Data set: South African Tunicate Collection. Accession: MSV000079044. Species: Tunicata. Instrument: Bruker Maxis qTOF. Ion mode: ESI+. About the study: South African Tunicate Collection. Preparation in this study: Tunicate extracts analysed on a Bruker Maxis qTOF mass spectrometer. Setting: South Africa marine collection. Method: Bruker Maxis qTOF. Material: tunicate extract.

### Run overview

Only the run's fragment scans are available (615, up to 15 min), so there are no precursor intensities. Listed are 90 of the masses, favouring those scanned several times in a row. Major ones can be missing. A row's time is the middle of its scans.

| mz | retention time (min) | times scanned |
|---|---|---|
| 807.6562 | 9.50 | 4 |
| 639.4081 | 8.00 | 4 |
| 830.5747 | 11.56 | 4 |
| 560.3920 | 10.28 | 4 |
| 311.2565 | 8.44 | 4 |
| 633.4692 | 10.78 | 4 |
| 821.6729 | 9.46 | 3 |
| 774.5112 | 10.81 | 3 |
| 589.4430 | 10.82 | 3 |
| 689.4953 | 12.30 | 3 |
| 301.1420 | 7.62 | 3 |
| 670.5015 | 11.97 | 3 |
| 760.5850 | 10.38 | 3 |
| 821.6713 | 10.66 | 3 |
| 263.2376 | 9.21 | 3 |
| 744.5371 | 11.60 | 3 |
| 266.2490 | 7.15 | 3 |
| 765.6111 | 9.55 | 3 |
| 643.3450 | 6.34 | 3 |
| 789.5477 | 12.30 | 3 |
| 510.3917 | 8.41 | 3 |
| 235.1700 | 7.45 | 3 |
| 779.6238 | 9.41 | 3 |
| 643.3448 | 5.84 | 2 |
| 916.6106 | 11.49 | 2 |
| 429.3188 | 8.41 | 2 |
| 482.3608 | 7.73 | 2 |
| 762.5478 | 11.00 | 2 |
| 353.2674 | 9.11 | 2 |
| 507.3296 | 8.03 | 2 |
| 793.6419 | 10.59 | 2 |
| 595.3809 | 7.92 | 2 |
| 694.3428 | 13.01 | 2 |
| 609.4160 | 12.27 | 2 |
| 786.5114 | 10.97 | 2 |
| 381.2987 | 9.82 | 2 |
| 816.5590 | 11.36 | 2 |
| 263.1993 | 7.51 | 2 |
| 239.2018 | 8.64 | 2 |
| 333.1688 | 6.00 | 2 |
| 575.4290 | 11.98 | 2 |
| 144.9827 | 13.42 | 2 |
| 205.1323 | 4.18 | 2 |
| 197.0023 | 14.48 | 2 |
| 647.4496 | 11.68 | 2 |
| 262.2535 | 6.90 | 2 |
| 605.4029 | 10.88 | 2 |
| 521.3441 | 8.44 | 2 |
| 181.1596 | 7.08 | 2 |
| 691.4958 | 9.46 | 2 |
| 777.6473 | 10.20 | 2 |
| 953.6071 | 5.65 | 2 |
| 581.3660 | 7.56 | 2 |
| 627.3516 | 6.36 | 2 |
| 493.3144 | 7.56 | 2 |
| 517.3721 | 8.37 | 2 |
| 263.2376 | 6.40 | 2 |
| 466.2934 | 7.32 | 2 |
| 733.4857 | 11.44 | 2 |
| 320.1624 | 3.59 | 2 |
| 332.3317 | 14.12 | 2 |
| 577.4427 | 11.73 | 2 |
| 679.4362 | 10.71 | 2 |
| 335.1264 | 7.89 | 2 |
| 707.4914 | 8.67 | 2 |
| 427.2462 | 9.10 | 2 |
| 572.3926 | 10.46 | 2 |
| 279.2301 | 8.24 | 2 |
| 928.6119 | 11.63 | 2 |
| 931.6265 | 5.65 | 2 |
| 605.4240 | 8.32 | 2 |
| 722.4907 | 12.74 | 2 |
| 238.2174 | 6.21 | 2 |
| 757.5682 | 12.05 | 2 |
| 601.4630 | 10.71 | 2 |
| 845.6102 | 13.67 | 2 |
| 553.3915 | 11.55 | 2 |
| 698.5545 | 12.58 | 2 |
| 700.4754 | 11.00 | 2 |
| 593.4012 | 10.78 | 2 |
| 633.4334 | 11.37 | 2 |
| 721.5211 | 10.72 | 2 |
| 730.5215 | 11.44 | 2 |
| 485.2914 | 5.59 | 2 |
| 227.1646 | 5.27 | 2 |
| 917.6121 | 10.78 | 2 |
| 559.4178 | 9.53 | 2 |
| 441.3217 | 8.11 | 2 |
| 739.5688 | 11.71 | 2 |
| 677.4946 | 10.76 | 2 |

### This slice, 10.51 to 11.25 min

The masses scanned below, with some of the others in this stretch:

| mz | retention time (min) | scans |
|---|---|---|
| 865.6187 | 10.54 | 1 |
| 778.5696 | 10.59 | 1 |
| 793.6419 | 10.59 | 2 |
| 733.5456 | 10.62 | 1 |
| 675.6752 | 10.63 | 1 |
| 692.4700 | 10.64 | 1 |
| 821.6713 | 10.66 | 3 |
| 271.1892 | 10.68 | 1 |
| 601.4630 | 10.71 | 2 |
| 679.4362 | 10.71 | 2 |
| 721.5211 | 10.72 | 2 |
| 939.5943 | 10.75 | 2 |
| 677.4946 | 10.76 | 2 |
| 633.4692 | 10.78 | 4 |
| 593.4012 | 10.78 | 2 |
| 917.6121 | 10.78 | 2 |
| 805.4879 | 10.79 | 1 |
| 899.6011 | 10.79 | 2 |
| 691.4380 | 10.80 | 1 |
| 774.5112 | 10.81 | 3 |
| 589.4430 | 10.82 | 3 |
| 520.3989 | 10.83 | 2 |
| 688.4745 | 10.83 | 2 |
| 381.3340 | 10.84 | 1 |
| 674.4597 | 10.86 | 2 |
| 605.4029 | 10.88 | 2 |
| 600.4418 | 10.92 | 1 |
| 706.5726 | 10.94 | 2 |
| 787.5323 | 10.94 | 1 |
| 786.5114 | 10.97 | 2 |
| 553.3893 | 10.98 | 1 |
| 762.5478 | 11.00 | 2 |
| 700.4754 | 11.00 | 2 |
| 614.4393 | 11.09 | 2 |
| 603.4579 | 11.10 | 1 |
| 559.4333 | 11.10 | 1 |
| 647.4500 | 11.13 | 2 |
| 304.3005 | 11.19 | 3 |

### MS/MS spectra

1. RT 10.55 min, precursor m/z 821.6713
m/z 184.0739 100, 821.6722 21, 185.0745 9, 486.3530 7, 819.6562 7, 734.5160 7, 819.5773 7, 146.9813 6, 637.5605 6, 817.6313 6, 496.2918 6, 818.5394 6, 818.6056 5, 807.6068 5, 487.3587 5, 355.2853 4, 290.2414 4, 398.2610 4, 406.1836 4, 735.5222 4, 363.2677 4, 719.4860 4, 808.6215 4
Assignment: The ion is C45H94N2O8P+.
Peak formulas, by exact mass: 184.0739 = C5H15NO4P+; 486.3530 = C23H53NO7P+; 637.5605 = C35H78N2O5P+; 821.6722 = C45H94N2O8P+ precursor

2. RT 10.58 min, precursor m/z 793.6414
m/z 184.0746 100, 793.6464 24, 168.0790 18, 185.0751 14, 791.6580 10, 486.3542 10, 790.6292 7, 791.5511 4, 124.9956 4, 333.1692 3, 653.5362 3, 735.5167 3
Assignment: Tentative composition C43H90N2O8P+.
Peak formulas, by exact mass: 168.0790 = C5H15NO3P+; 486.3542 = C23H53NO7P+; 793.6464 = C43H90N2O8P+ precursor

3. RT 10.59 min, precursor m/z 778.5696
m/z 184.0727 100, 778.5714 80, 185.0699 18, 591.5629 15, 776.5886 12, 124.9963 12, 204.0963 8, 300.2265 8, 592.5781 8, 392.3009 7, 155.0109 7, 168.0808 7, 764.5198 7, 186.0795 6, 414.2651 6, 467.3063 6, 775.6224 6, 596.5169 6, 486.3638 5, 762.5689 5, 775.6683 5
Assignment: Precursor ion composition C45H81NO7P+; no structure assigned.
Peak formulas, by exact mass: 155.0109 = C3H8O5P+; 168.0808 = C12H10N+; 184.0727 = C5H15NO4P+; 778.5714 = C45H81NO7P+ precursor

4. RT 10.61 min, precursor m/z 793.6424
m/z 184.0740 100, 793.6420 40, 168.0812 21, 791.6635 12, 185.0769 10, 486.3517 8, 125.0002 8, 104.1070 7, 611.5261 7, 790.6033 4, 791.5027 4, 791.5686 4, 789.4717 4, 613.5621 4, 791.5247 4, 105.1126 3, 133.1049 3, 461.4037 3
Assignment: Tentative composition C43H90N2O8P+.
Peak formulas, by exact mass: 104.1070 = C5H14NO+; 125.0002 = C2H6O4P+; 168.0812 = C12H10N+; 184.0740 = C5H15NO4P+; 793.6420 = C43H90N2O8P+ precursor

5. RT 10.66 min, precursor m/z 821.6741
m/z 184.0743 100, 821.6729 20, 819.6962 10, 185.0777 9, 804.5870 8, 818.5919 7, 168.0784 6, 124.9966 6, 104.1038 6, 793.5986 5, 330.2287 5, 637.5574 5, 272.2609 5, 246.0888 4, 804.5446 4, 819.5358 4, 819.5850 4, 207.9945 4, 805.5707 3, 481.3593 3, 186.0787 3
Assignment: Tentative composition C45H94N2O8P+.
Peak formulas, by exact mass: 168.0784 = C5H15NO3P+; 184.0743 = C5H15NO4P+; 246.0888 = C10H17NO4P+; 272.2609 = C16H34NO2+; 330.2287 = C17H32NO5+; 637.5574 = C36H78O6P+; 821.6729 = C45H94N2O8P+ precursor

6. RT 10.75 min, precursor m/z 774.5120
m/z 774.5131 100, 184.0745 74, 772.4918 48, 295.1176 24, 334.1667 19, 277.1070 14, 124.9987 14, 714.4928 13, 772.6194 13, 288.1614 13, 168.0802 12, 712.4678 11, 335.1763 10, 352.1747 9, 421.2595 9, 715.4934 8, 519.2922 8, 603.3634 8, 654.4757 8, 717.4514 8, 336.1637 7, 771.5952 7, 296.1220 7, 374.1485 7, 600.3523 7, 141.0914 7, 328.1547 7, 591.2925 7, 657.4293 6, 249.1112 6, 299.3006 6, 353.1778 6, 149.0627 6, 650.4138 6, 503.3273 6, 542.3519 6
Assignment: Tentative composition C44H73NO8P+. A better scan would help confirm this.
Peak formulas, by exact mass: 141.0914 = C8H13O2+; 249.1112 = C14H17O4+; 288.1614 = C17H22NO3+; 334.1667 = C18H24NO5+; 335.1763 = C19H28O3P+; 503.3273 = C30H48O4P+; 657.4293 = C39H62O6P+; 712.4678 = C42H67NO6P+ loss of C2H6O2; 717.4514 = C41H66O8P+ loss of C3H7N; 774.5131 = C44H73NO8P+ precursor

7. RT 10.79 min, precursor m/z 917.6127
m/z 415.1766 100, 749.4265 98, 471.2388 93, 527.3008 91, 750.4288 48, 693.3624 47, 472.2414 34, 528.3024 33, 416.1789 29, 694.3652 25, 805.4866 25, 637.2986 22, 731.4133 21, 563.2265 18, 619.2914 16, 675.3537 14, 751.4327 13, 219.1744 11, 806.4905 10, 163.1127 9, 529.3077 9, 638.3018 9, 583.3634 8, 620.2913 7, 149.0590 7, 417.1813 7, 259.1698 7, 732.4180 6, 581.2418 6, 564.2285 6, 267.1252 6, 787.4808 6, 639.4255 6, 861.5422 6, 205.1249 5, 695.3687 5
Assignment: Tentatively CC(C)(C)c1cc(CCC(=O)OCC(CO)(COC(=O)CCc2cc(C(C)(C)C)c(O)c(C(C)(C)C)c2)COC(=O)CCc2cc(C(C)(C)C)c(O)c(C(C)(C)C)c2)cc(C(C)(C)C)c1O (C56H84O10, [M+H]+).
Peak formulas, by exact mass: 149.0590 = C9H9O2+; 163.1127 = C11H15O+; 219.1744 = C15H23O+; 259.1698 = C17H23O2+; 267.1252 = C14H19O5+; 415.1766 = C23H27O7+; 471.2388 = C27H35O7+; 527.3008 = C31H43O7+; 563.2265 = C32H35O9+; 581.2418 = C32H37O10+; 583.3634 = C35H51O7+; 619.2914 = C36H43O9+; 637.2986 = C36H45O10+; 639.4255 = C39H59O7+; 675.3537 = C40H51O9+; 693.3624 = C40H53O10+; 731.4133 = C44H59O9+; 749.4265 = C44H61O10+; 787.4808 = C48H67O9+; 805.4866 = C48H69O10+
Structure candidates for C56H84O10 [M+H]+, most likely first: CC(C)(C)c1cc(CCC(=O)OCC(CO)(COC(=O)CCc2cc(C(C)(C)C)c(O)c(C(C)(C)C)c2)COC(=O)CCc2cc(C(C)(C)C)c(O)c(C(C)(C)C)c2)cc(C(C)(C)C)c1O 66%; none of these 34%

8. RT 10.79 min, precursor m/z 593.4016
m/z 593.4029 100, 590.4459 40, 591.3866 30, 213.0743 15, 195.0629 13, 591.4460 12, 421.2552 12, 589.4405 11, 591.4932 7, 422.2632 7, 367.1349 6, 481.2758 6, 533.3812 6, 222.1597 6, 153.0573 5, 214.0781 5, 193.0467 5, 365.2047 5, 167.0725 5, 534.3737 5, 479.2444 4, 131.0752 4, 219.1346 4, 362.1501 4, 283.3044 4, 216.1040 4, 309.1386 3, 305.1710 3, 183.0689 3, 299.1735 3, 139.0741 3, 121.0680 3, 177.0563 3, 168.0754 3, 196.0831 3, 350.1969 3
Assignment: Tentative composition C32H58NaO8+.

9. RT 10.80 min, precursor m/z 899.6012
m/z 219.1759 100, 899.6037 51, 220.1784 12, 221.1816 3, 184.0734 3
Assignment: Tentative composition C56H83O9+. This ion alone may not settle the call.
Peak formulas, by exact mass: 219.1759 = C15H23O+; 899.6037 = C56H83O9+ precursor

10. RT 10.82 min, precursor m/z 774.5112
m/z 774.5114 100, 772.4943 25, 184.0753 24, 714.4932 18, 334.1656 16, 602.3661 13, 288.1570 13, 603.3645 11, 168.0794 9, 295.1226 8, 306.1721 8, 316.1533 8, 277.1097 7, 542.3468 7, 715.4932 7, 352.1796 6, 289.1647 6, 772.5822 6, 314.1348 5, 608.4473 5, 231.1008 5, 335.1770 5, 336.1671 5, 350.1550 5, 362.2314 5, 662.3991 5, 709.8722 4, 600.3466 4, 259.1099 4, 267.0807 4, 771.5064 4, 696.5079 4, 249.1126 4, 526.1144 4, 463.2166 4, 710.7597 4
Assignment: Tentative composition C44H73NO8P+. A better scan would help confirm this.
Peak formulas, by exact mass: 168.0794 = C5H15NO3P+; 184.0753 = C12H10NO+; 249.1126 = C14H17O4+; 259.1099 = C12H20O4P+; 288.1570 = C10H27NO6P+; 306.1721 = C17H24NO4+; 314.1348 = C11H25NO7P+; 335.1770 = C19H28O3P+; 362.2314 = C21H32NO4+; 600.3466 = C34H51NO6P+; 696.5079 = C43H71NO4P+ loss of CH2O4; 774.5114 = C44H73NO8P+ precursor

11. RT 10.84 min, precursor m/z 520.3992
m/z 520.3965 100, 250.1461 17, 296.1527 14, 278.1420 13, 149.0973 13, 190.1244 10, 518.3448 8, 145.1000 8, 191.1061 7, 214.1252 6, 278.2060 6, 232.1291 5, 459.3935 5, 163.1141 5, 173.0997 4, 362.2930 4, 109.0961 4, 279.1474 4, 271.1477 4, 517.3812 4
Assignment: Tentative composition C31H54NO5+. A better scan would help confirm this.

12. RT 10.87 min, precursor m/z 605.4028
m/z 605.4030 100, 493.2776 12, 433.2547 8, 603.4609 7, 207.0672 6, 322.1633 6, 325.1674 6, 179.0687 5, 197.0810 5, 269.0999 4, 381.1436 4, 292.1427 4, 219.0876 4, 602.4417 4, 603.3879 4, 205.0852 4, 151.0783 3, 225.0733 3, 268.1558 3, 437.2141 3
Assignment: C33H58NaO8+; most likely C33H58O8 as [M+Na]+. No structure assigned. A better scan would help confirm this.
Peak formulas, by exact mass: 179.0687 = C8H12NaO3+; 197.0810 = C10H13O4+; 207.0672 = C11H11O4+; 219.0876 = C9H15O6+; 225.0733 = C9H14NaO5+; 269.0999 = C11H18NaO6+; 325.1674 = C17H25O6+; 433.2547 = C23H38NaO6+; 437.2141 = C21H34NaO8+; 493.2776 = C25H42NaO8+; 605.4030 = C33H58NaO8+ precursor

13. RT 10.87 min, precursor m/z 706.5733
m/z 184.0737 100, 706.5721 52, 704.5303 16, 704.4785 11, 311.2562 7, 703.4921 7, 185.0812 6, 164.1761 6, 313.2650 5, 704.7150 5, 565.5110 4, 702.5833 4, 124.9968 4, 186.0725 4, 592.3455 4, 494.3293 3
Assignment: ether phosphatidylcholine; PC O-31:0; C39H80NO7P; [M+H]+.
Peak formulas, by exact mass: 184.0737 = C5H15NO4P+; 185.0812 = C9H13O4+; 311.2562 = C19H35O3+; 706.5721 = C39H81NO7P+ precursor

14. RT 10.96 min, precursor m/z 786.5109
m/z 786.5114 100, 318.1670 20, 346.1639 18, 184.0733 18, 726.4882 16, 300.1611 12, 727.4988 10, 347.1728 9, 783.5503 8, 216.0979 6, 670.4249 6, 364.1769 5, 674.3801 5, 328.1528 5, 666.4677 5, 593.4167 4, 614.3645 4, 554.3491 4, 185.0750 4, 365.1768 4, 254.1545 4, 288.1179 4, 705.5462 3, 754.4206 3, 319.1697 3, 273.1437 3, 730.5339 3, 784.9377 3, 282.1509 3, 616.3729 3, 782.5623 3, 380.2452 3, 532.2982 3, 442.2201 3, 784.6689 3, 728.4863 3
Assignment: Level 4: C45H73NO8P+.
Peak formulas, by exact mass: 184.0733 = C5H15NO4P+; 254.1545 = C17H20NO+; 282.1509 = C18H20NO2+; 300.1611 = C18H22NO3+; 318.1670 = C11H29NO7P+; 365.1768 = C23H25O4+; 380.2452 = C21H34NO5+; 614.3645 = C35H53NO6P+; 616.3729 = C35H55NO6P+; 666.4677 = C41H65NO4P+; 670.4249 = C39H61NO6P+; 674.3801 = C37H57NO8P+; 726.4882 = C43H69NO6P+ loss of C2H4O2; 786.5114 = C45H73NO8P+ precursor

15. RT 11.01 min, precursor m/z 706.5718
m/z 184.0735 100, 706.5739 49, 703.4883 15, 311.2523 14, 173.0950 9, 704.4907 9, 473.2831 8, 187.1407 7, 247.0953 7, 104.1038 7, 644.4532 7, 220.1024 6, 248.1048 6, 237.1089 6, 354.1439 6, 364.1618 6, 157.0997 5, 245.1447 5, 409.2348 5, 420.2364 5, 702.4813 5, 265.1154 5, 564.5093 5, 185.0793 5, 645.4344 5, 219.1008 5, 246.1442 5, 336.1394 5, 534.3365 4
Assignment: Lipid: PC O-31:0 (C39H80NO7P, [M+H]+). Sum composition; the individual chains are not resolved.
Peak formulas, by exact mass: 173.0950 = C12H13O+; 184.0735 = C5H15NO4P+; 219.1008 = C13H15O3+; 248.1048 = C10H19NO4P+; 409.2348 = C19H38O7P+; 564.5093 = C32H71NO4P+; 706.5739 = C39H81NO7P+ precursor

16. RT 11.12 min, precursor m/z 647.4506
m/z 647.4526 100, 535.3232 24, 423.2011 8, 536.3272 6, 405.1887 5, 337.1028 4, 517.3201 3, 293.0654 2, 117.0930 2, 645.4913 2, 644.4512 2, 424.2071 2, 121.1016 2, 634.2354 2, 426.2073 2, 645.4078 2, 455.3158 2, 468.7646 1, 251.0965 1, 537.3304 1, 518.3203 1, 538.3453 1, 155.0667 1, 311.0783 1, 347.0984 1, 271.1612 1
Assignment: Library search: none. Ranked ion formulas (unconfirmed): C38H63O8+ 0.37. By mass alone: 121.1016 C9H13+.

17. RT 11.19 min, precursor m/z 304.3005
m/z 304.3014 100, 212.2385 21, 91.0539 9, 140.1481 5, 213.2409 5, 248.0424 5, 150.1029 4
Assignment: Tentatively Benzododecinium, CCCCCCCCCCCC[N+](C)(C)Cc1ccccc1 or a related isomer (C21H38N, [M]+). A better scan would help confirm this.
Peak formulas, by exact mass: 91.0539 = C7H7+; 212.2385 = C14H30N+ loss of C7H8; 304.3014 = C21H38N+ precursor

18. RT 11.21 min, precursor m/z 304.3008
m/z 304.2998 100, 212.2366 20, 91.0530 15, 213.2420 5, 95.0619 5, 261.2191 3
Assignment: The ion is C21H38N+. A better scan would help confirm this.

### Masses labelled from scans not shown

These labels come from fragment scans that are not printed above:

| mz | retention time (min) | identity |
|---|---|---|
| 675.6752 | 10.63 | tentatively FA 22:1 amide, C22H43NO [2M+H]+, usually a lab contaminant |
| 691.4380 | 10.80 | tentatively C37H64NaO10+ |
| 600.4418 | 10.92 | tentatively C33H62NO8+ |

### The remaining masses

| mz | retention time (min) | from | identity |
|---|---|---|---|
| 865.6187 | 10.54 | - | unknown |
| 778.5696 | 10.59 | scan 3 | C45H81NO7P+ |
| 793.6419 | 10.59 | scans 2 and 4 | tentatively C43H90N2O8P+ |
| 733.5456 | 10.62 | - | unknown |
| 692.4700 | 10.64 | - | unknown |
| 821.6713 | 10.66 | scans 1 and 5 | C45H94N2O8P+ |
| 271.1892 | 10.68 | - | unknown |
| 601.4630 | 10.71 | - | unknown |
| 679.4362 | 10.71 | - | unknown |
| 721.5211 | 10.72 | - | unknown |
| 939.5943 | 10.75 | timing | probably [M+Na]+ of the molecule that gives 917.6121 (C56H84O10), usually a lab contaminant |
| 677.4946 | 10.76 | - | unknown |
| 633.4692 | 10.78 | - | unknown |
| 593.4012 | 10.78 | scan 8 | tentatively C32H58NaO8+ |
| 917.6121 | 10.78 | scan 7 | tentatively CC(C)(C)c1cc(CCC(=O)OCC(CO)(COC(=O)CCc2cc(C(C)(C)C)c(O)c(C(C)(C)C)c2)COC(=O)CCc2cc(C(C)(C)C)c(O)c(C(C)(C)C)c2)cc(C(C)(C)C)c1O, C56H84O10 [M+H]+, usually a lab contaminant |
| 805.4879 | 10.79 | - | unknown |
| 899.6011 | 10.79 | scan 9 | tentatively C56H83O9+ |
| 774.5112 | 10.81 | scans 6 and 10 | tentatively C44H73NO8P+ |
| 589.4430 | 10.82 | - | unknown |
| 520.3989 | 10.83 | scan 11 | tentatively C31H54NO5+ |
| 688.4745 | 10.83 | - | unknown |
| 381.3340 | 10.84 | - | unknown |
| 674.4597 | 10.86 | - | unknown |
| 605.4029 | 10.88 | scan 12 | probably C33H58O8 [M+Na]+ |
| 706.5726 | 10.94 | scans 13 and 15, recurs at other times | PC O-31:0, C39H80NO7P [M+H]+ (perhaps background, or a peak's tail) |
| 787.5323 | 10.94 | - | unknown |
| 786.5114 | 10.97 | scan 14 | C45H73NO8P+ |
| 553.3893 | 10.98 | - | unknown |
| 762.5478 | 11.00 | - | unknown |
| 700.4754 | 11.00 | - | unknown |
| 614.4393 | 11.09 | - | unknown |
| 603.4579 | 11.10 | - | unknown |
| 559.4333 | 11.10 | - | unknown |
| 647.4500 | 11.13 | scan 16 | unknown |
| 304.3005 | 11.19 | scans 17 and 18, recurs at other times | tentatively Benzododecinium or an isomer, C21H38N [M]+, usually a lab contaminant (perhaps background, or a peak's tail) |

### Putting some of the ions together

- At 10.78 min, 2 masses probably come from one molecule, tentatively CC(C)(C)c1cc(CCC(=O)OCC(CO)(COC(=O)CCc2cc(C(C)(C)C)c(O)c(C(C)(C)C)c2)COC(=O)CCc2cc(C(C)(C)C)c(O)c(C(C)(C)C)c2)cc(C(C)(C)C)c1O (C56H84O10), usually a lab contaminant: 917.6121 [M+H]+ and 939.5943 [M+Na]+.